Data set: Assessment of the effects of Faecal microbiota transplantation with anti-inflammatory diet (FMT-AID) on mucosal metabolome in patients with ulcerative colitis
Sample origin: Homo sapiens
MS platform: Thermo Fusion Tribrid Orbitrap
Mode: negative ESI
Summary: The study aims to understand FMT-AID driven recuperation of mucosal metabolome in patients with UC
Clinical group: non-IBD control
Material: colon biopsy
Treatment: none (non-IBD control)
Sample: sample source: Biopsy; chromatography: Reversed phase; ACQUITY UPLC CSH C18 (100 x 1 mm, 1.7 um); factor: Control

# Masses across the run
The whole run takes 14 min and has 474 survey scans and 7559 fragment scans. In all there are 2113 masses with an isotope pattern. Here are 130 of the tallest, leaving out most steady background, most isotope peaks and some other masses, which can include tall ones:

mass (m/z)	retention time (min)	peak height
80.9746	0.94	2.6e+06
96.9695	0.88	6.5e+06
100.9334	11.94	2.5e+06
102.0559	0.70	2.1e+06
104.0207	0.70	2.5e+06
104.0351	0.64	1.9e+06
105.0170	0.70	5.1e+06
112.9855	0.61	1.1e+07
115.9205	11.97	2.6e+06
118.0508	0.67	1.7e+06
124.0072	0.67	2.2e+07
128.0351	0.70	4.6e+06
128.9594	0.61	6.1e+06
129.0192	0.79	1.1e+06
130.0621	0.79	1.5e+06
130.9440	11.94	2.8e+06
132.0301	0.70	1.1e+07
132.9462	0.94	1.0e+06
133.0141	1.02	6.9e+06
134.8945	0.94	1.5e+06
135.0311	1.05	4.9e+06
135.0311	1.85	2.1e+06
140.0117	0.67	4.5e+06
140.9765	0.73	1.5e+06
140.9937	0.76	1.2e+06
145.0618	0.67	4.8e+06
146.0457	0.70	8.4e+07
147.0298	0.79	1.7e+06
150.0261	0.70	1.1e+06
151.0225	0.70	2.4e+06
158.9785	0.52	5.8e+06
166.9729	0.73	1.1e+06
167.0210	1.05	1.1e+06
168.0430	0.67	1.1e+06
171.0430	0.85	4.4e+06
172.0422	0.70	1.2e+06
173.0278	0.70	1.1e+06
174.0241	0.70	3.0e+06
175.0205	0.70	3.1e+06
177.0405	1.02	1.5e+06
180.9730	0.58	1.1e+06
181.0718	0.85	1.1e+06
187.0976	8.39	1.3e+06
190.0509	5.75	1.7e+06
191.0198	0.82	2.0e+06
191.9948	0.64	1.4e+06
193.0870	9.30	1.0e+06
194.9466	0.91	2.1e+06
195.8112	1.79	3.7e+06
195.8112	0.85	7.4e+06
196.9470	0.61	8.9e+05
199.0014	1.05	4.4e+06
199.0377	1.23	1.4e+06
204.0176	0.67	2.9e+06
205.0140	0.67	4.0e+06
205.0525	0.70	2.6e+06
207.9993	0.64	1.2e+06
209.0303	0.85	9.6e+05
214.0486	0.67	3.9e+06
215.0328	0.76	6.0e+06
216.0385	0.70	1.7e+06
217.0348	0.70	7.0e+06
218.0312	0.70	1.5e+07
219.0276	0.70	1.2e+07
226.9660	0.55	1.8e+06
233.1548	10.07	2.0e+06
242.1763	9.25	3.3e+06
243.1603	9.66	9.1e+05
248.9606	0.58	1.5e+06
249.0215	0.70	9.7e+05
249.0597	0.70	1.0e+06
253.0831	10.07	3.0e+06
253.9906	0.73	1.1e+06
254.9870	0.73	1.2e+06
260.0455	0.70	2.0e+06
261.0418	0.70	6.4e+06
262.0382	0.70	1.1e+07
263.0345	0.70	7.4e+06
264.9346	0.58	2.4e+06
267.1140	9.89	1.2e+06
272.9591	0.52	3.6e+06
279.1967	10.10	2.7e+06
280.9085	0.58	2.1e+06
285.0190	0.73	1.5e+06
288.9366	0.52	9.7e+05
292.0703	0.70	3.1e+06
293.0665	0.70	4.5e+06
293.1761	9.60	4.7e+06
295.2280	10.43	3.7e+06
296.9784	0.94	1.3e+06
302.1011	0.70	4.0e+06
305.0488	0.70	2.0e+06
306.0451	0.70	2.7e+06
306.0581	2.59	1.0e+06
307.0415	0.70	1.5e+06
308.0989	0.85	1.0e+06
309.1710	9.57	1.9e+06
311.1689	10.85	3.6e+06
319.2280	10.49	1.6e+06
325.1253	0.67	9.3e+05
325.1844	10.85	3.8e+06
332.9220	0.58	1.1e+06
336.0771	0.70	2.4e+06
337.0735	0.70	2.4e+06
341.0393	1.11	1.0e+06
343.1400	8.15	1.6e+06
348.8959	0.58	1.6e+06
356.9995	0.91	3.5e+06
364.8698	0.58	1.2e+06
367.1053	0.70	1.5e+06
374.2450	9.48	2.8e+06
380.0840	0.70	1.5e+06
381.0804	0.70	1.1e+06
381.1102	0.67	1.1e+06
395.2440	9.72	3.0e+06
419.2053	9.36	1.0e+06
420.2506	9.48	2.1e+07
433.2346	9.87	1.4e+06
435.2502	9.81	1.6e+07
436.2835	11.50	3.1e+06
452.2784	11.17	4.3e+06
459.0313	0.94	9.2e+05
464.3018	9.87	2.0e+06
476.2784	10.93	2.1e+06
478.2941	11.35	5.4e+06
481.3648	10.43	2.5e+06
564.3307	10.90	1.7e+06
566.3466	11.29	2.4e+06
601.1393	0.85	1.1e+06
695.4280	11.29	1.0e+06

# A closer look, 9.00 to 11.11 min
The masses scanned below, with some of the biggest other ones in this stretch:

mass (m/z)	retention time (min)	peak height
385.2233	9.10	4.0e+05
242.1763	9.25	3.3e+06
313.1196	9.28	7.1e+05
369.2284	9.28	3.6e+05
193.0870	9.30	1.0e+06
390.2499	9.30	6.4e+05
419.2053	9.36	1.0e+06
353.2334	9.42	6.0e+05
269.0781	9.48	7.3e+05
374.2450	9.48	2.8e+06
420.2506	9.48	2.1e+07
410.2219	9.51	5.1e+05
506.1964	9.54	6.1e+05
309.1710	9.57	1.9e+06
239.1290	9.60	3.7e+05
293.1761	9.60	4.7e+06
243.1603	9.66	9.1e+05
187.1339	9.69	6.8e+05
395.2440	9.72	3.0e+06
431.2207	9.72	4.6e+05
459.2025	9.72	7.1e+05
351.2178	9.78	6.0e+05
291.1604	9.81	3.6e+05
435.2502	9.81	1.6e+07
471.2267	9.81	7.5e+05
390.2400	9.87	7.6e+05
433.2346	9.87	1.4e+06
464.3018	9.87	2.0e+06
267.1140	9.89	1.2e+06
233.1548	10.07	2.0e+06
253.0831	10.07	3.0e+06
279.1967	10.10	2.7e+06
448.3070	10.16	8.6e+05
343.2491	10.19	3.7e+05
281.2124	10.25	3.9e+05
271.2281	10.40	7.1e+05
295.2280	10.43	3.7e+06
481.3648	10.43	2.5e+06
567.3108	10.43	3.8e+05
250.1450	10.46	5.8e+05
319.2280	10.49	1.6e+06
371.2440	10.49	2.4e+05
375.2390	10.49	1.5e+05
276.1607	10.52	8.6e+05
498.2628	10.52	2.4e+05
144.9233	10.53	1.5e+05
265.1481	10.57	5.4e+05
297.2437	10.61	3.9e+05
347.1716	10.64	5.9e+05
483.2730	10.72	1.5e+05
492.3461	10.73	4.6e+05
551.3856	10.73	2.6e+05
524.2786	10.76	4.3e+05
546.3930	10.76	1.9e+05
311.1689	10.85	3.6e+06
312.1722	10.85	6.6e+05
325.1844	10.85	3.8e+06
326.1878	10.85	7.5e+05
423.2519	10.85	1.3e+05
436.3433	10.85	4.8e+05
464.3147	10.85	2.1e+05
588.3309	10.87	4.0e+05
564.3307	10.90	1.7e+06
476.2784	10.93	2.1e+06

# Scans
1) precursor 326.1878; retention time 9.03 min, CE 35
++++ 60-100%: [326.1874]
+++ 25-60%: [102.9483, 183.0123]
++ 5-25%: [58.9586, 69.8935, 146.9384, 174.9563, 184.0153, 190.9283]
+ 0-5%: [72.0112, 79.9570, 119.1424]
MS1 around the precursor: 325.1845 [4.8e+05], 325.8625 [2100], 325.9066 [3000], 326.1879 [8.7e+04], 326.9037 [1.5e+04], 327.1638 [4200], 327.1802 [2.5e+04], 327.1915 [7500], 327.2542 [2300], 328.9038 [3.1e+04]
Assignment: The ion is C18H29O3S-. What was isolated is the M+1 isotope of that ion.

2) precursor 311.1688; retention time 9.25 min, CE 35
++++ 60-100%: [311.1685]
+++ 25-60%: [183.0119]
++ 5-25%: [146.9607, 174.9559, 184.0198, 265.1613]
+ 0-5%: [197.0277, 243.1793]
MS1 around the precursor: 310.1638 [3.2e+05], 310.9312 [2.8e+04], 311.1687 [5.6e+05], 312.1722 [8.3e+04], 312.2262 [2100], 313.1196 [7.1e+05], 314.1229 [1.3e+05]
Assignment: The ion is C17H27O3S-. Confidence 0.99. Class: Benzene and substituted derivatives.

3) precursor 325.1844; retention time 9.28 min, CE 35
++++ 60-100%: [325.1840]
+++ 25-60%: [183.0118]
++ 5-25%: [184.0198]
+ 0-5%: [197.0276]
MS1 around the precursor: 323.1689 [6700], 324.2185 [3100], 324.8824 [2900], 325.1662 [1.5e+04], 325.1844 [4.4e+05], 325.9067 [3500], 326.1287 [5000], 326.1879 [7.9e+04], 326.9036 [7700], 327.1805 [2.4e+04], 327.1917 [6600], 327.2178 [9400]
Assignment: The ion is C18H29O3S-. Confidence 1.00. Class: Benzene and substituted derivatives.

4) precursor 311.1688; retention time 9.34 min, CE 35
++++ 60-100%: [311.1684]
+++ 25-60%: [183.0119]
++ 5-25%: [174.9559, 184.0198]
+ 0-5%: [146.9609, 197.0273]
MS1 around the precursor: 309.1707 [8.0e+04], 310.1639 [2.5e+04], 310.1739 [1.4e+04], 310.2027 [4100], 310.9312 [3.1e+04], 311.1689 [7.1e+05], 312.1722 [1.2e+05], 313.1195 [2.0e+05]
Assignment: The ion is C17H27O3S-. Confidence 1.00. Class: Benzene and substituted derivatives.

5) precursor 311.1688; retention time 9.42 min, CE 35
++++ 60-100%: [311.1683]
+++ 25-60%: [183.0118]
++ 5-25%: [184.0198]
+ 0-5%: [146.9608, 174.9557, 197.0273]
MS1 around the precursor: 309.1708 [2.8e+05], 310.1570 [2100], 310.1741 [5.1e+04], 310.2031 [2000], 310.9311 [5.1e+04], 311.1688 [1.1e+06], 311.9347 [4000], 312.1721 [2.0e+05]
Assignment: Fragment formulas: 197.0273 C9H9O3S-, 183.0118 C8H7O3S-. The ion is C17H27O3S-. Confidence 1.00. Class: Benzene and substituted derivatives.

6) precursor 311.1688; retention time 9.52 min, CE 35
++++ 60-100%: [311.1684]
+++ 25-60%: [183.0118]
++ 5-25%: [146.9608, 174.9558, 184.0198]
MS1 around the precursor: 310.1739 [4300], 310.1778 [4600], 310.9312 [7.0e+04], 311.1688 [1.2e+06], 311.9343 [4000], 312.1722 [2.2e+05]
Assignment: The ion is C17H27O3S-. Confidence 1.00.

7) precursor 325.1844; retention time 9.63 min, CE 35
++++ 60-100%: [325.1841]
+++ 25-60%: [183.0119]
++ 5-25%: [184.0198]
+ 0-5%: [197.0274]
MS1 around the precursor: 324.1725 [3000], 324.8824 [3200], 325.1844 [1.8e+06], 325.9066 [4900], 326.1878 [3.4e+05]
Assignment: Assigned product ions: 197.0274 C9H9O3S-, 183.0119 C8H7O3S-. [M-H]- of C18H30O3S; a weak lead is 4-dodecan-6-ylbenzenesulfonic acid, CCCCCCC(CCCCC)c1ccc(S(=O)(=O)O)cc1 or something close to it. Confidence 0.52. Class: Benzene and substituted derivatives.

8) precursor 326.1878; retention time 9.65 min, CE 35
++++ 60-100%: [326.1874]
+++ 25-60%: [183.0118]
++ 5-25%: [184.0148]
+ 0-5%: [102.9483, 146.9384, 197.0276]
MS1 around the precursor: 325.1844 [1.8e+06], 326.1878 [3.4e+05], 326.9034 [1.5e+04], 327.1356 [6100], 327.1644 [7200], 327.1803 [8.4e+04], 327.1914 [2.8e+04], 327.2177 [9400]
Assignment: [M-H]- of C18H30O3S; a weak lead is 4-dodecan-6-ylbenzenesulfonic acid, CCCCCCC(CCCCC)c1ccc(S(=O)(=O)O)cc1 or something close to it. Confidence 0.51. Class: Benzene and substituted derivatives. What was isolated is the M+1 isotope of that ion.

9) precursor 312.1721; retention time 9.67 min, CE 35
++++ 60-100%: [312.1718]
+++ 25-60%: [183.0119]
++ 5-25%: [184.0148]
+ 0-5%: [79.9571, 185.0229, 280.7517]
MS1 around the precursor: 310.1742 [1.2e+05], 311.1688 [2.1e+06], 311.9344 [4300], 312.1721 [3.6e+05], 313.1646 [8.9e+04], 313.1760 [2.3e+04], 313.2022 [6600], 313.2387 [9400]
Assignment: Likely formula C17H28O3S ([M-H]-, ion C17H27O3S-). Confidence 0.93. Class: Benzene and substituted derivatives. What was isolated is the M+1 isotope of that ion.

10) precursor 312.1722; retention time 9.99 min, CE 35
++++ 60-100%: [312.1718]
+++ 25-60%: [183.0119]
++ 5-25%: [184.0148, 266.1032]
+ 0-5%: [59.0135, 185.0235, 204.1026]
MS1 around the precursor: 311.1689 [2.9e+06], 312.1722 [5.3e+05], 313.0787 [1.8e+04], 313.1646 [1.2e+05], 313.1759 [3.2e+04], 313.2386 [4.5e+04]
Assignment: The ion is C17H27O3S-. What was isolated is the M+1 isotope of that ion.

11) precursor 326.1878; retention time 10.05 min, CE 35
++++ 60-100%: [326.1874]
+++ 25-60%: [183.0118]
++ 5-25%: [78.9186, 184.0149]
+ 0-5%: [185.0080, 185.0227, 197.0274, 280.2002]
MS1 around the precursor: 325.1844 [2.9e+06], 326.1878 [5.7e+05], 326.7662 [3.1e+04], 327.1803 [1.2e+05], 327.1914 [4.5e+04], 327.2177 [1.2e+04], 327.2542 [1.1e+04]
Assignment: Likely formula C18H30O3S ([M-H]-, ion C18H29O3S-). What was isolated is the M+1 isotope of that ion. Confidence 0.93.

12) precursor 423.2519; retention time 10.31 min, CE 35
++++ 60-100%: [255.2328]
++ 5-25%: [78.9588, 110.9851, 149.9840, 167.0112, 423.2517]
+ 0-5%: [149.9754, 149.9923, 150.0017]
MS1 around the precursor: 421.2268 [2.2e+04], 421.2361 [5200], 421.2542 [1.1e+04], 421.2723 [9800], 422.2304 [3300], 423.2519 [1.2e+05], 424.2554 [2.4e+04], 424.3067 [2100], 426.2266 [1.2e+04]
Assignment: The ion is C20H40O7P-. This ion alone may not settle the call. Confidence 0.95.

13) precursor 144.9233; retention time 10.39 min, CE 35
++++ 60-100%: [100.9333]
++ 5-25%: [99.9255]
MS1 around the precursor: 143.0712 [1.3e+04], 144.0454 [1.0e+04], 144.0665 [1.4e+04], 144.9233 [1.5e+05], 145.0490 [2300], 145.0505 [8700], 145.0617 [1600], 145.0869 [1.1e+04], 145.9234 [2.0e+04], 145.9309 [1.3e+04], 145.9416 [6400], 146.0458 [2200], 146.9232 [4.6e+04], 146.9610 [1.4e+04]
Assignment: Reads as inorganic or metal-containing ion. Confidence 0.80.

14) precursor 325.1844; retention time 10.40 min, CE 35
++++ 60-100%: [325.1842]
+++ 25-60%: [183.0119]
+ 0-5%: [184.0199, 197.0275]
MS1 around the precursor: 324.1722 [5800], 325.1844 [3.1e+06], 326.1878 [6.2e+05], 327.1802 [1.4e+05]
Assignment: Assigned product ions: 197.0275 C9H9O3S-, 183.0119 C8H7O3S-. The ion is C18H29O3S-. Confidence 1.00. Class: Benzene and substituted derivatives.

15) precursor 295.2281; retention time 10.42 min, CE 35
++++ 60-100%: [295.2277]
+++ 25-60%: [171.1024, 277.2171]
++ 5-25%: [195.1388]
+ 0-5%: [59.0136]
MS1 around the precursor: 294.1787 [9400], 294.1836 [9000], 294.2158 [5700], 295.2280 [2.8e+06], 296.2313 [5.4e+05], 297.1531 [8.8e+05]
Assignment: Assigned product ions: 277.2171 C18H29O2-, 195.1388 C12H19O2-, 171.1024 C9H15O3-, 59.0136 C2H3O2-. A weak lead: FA 18:2;O, C18H32O3, [M-H]-. Confidence 0.57.

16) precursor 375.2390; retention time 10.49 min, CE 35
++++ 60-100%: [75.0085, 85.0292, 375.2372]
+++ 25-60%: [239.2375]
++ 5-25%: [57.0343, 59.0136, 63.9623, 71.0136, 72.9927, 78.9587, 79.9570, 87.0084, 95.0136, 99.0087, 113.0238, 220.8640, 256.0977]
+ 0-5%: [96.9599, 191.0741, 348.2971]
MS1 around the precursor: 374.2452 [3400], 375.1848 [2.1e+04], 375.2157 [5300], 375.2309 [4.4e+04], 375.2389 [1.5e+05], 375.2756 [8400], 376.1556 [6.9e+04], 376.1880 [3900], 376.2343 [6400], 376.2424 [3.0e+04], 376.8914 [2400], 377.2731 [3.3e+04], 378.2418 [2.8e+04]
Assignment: Likely formula C19H36O7 ([M-H]-, ion C19H35O7-). Confidence 0.96.

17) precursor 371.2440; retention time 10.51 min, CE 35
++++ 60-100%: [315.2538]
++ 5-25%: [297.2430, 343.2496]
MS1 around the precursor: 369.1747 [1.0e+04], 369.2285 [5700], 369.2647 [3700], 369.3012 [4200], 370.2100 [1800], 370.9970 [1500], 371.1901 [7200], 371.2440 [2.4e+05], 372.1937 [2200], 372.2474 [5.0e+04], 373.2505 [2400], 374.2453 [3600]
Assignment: Likely formula C20H36O6 ([M-H]-, ion C20H35O6-). Confidence 0.96.

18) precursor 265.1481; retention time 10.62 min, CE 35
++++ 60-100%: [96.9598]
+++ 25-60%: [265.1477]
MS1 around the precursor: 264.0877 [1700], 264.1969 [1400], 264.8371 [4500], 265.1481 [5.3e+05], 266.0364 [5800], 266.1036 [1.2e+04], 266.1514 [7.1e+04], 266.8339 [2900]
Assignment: Dodecyl sulfate, CCCCCCCCCCCCOS(=O)(=O)O or a close isomer (C12H26O4S, [M-H]-). Confidence 0.91. Class: Organic sulfuric acids and derivatives.

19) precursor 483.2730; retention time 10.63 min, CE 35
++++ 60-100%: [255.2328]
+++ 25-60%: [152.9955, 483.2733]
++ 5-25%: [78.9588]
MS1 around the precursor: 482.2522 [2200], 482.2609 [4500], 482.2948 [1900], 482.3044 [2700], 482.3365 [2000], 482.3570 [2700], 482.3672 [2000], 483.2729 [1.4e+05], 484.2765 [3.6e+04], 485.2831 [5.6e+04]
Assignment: Level 3: LPG 16:0 | C22H45O9P | [M-H]-. The spectrum gives chain length, not branching or attachment site.

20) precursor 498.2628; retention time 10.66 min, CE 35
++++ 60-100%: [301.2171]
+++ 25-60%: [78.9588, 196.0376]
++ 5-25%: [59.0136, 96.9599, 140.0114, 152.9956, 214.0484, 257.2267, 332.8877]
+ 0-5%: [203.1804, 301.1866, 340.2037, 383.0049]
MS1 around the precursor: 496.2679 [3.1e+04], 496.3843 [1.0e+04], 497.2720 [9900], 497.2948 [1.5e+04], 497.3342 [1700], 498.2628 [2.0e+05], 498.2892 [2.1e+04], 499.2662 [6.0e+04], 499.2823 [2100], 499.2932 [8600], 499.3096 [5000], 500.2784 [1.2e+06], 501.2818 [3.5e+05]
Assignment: LPE 20:5, C25H42NO7P, [M-H]-; lysophosphatidylethanolamine by its class-specific fragments.

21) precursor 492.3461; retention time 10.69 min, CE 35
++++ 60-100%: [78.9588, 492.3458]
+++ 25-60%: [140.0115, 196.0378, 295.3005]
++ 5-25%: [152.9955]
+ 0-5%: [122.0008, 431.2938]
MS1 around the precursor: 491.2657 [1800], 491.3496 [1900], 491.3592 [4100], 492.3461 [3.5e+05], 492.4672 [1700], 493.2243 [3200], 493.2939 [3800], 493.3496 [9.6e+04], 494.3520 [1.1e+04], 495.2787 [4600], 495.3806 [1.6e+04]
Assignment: The ion is C25H51NO6P-. Confidence 1.00. Class: Glycerophospholipids.

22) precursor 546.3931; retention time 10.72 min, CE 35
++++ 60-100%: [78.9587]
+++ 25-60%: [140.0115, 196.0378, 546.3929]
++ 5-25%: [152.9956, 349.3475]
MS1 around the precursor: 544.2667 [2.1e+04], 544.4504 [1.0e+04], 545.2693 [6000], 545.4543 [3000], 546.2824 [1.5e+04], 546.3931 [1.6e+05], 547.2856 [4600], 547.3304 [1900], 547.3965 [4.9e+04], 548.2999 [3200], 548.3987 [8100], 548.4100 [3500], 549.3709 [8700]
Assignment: The ion is C29H57NO6P-. Confidence 0.99.

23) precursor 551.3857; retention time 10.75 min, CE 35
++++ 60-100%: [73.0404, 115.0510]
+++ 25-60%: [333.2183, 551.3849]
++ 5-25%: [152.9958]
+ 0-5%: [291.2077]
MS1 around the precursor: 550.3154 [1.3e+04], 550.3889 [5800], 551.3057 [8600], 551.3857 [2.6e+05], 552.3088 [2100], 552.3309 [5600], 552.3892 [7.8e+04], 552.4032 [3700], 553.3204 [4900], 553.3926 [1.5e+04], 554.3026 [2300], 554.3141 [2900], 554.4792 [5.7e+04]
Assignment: Level 2: Antioxidant 1024 | C34H52N2O4 | [M-H]- | CC(C)(C)c1cc(CCC(=O)NNC(=O)CCc2cc(C(C)(C)C)c(O)c(C(C)(C)C)c2)cc(C(C)(C)C)c1O

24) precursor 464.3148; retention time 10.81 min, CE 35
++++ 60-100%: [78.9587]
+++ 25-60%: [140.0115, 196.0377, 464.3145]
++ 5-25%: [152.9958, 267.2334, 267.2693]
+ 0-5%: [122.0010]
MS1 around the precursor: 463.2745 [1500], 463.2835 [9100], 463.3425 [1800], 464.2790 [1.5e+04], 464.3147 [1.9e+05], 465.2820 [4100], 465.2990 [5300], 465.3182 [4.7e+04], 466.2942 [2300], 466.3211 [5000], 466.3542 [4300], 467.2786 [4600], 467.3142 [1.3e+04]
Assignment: The ion is C23H47NO6P-. Confidence 1.00. Class: Glycerophospholipids.

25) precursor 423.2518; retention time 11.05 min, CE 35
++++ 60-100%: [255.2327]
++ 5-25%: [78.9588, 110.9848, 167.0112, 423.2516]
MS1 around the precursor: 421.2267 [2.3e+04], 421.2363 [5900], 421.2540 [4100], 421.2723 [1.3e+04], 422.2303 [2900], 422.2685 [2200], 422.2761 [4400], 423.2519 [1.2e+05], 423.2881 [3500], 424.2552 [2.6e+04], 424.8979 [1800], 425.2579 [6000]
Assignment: Assigned ions: 255.2327 C16H31O2-, 167.0112 C4H8O5P-, 110.9848 CH4O4P-, 78.9588 O3P-. The ion is C20H40O7P-. Confidence 1.00. Class: Glycerophospholipids.

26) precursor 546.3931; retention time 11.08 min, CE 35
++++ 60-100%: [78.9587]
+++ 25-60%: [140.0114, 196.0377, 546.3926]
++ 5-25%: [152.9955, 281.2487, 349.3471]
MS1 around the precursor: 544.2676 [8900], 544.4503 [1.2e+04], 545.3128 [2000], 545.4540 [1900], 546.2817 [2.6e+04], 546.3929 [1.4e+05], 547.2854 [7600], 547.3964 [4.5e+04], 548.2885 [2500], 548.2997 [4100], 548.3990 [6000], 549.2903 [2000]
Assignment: Assigned ions: 349.3471 C24H45O-, 281.2487 C18H33O2-, 196.0377 C5H11NO5P-, 152.9955 C3H6O5P-, 140.0114 C2H7NO4P-, 78.9587 O3P-. The ion is C29H57NO6P-. Confidence 0.99.

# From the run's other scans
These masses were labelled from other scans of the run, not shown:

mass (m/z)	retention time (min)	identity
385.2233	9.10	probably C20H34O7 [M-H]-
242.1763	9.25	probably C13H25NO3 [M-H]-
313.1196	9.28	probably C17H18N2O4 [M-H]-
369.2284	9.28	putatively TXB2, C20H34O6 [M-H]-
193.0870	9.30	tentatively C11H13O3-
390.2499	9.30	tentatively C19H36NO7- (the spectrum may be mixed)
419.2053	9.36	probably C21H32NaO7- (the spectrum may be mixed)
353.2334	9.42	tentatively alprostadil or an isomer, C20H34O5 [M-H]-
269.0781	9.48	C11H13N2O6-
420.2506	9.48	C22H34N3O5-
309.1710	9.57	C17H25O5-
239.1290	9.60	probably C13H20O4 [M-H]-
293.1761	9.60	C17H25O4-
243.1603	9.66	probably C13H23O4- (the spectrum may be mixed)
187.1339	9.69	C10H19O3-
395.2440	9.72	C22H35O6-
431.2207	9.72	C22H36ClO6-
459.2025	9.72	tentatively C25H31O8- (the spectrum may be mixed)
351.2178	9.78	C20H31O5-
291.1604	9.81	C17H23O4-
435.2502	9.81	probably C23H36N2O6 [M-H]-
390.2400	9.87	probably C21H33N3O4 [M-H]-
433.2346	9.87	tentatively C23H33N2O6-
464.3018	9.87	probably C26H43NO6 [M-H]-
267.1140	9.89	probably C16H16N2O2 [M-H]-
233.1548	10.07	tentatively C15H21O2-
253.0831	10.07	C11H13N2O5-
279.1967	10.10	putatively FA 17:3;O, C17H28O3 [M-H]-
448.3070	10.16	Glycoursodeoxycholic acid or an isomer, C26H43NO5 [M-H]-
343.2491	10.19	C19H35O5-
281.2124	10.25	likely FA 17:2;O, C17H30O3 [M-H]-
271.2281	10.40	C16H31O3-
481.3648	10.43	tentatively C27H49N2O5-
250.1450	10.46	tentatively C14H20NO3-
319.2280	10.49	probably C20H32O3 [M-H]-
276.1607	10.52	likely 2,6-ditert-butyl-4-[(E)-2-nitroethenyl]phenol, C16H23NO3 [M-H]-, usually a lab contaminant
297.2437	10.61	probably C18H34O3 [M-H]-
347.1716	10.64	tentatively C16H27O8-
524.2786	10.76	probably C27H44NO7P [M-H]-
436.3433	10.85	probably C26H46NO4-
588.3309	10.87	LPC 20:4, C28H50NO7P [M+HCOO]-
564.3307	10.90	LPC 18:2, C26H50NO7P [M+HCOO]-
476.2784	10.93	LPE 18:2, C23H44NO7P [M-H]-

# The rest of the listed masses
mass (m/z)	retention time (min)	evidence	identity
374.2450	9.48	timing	probably [M-H]- of the molecule that gives 420.2506 (C21H33N3O3)
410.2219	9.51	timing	probably [M+Cl]- of the molecule that gives 420.2506 (C21H33N3O3)
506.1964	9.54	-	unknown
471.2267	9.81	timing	probably [M+Cl]- of the molecule that gives 435.2502 (C23H36N2O6)
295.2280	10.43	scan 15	tentatively FA 18:2;O, C18H32O3 [M-H]-
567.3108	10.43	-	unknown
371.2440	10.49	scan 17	probably C20H36O6 [M-H]-
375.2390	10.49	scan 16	probably C19H36O7 [M-H]-
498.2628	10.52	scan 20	LPE 20:5, C25H42NO7P [M-H]-
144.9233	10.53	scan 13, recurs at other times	probably an inorganic or metal-containing ion (perhaps background, or a peak's tail)
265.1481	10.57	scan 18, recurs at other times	Dodecyl sulfate or an isomer, C12H26O4S [M-H]-, usually a lab contaminant (perhaps background, or a peak's tail)
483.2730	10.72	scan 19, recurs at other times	LPG 16:0, C22H45O9P [M-H]- (perhaps background, or a peak's tail)
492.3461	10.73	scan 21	C25H51NO6P-
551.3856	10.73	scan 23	putatively Antioxidant 1024, C34H52N2O4 [M-H]-, usually a lab contaminant
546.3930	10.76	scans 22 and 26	C29H57NO6P-
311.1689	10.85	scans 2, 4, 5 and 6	C17H27O3S-
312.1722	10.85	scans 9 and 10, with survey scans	probably an isotope peak of 311.1689
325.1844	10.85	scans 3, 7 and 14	tentatively 4-dodecan-6-ylbenzenesulfonic acid or an isomer, C18H30O3S [M-H]-, usually a lab contaminant
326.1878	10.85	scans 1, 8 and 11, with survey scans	probably an isotope peak of 325.1844
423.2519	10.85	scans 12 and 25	probably C20H40O7P-
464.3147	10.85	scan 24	C23H47NO6P-

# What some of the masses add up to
- At 9.48 min, 3 masses probably come from one molecule, C21H33N3O3: 420.2506 [M+HCOO]-, 374.2450 [M-H]- and 410.2219 [M+Cl]-.
- At 9.81 min, 2 masses probably come from one molecule, C23H36N2O6: 435.2502 [M-H]- and 471.2267 [M+Cl]-.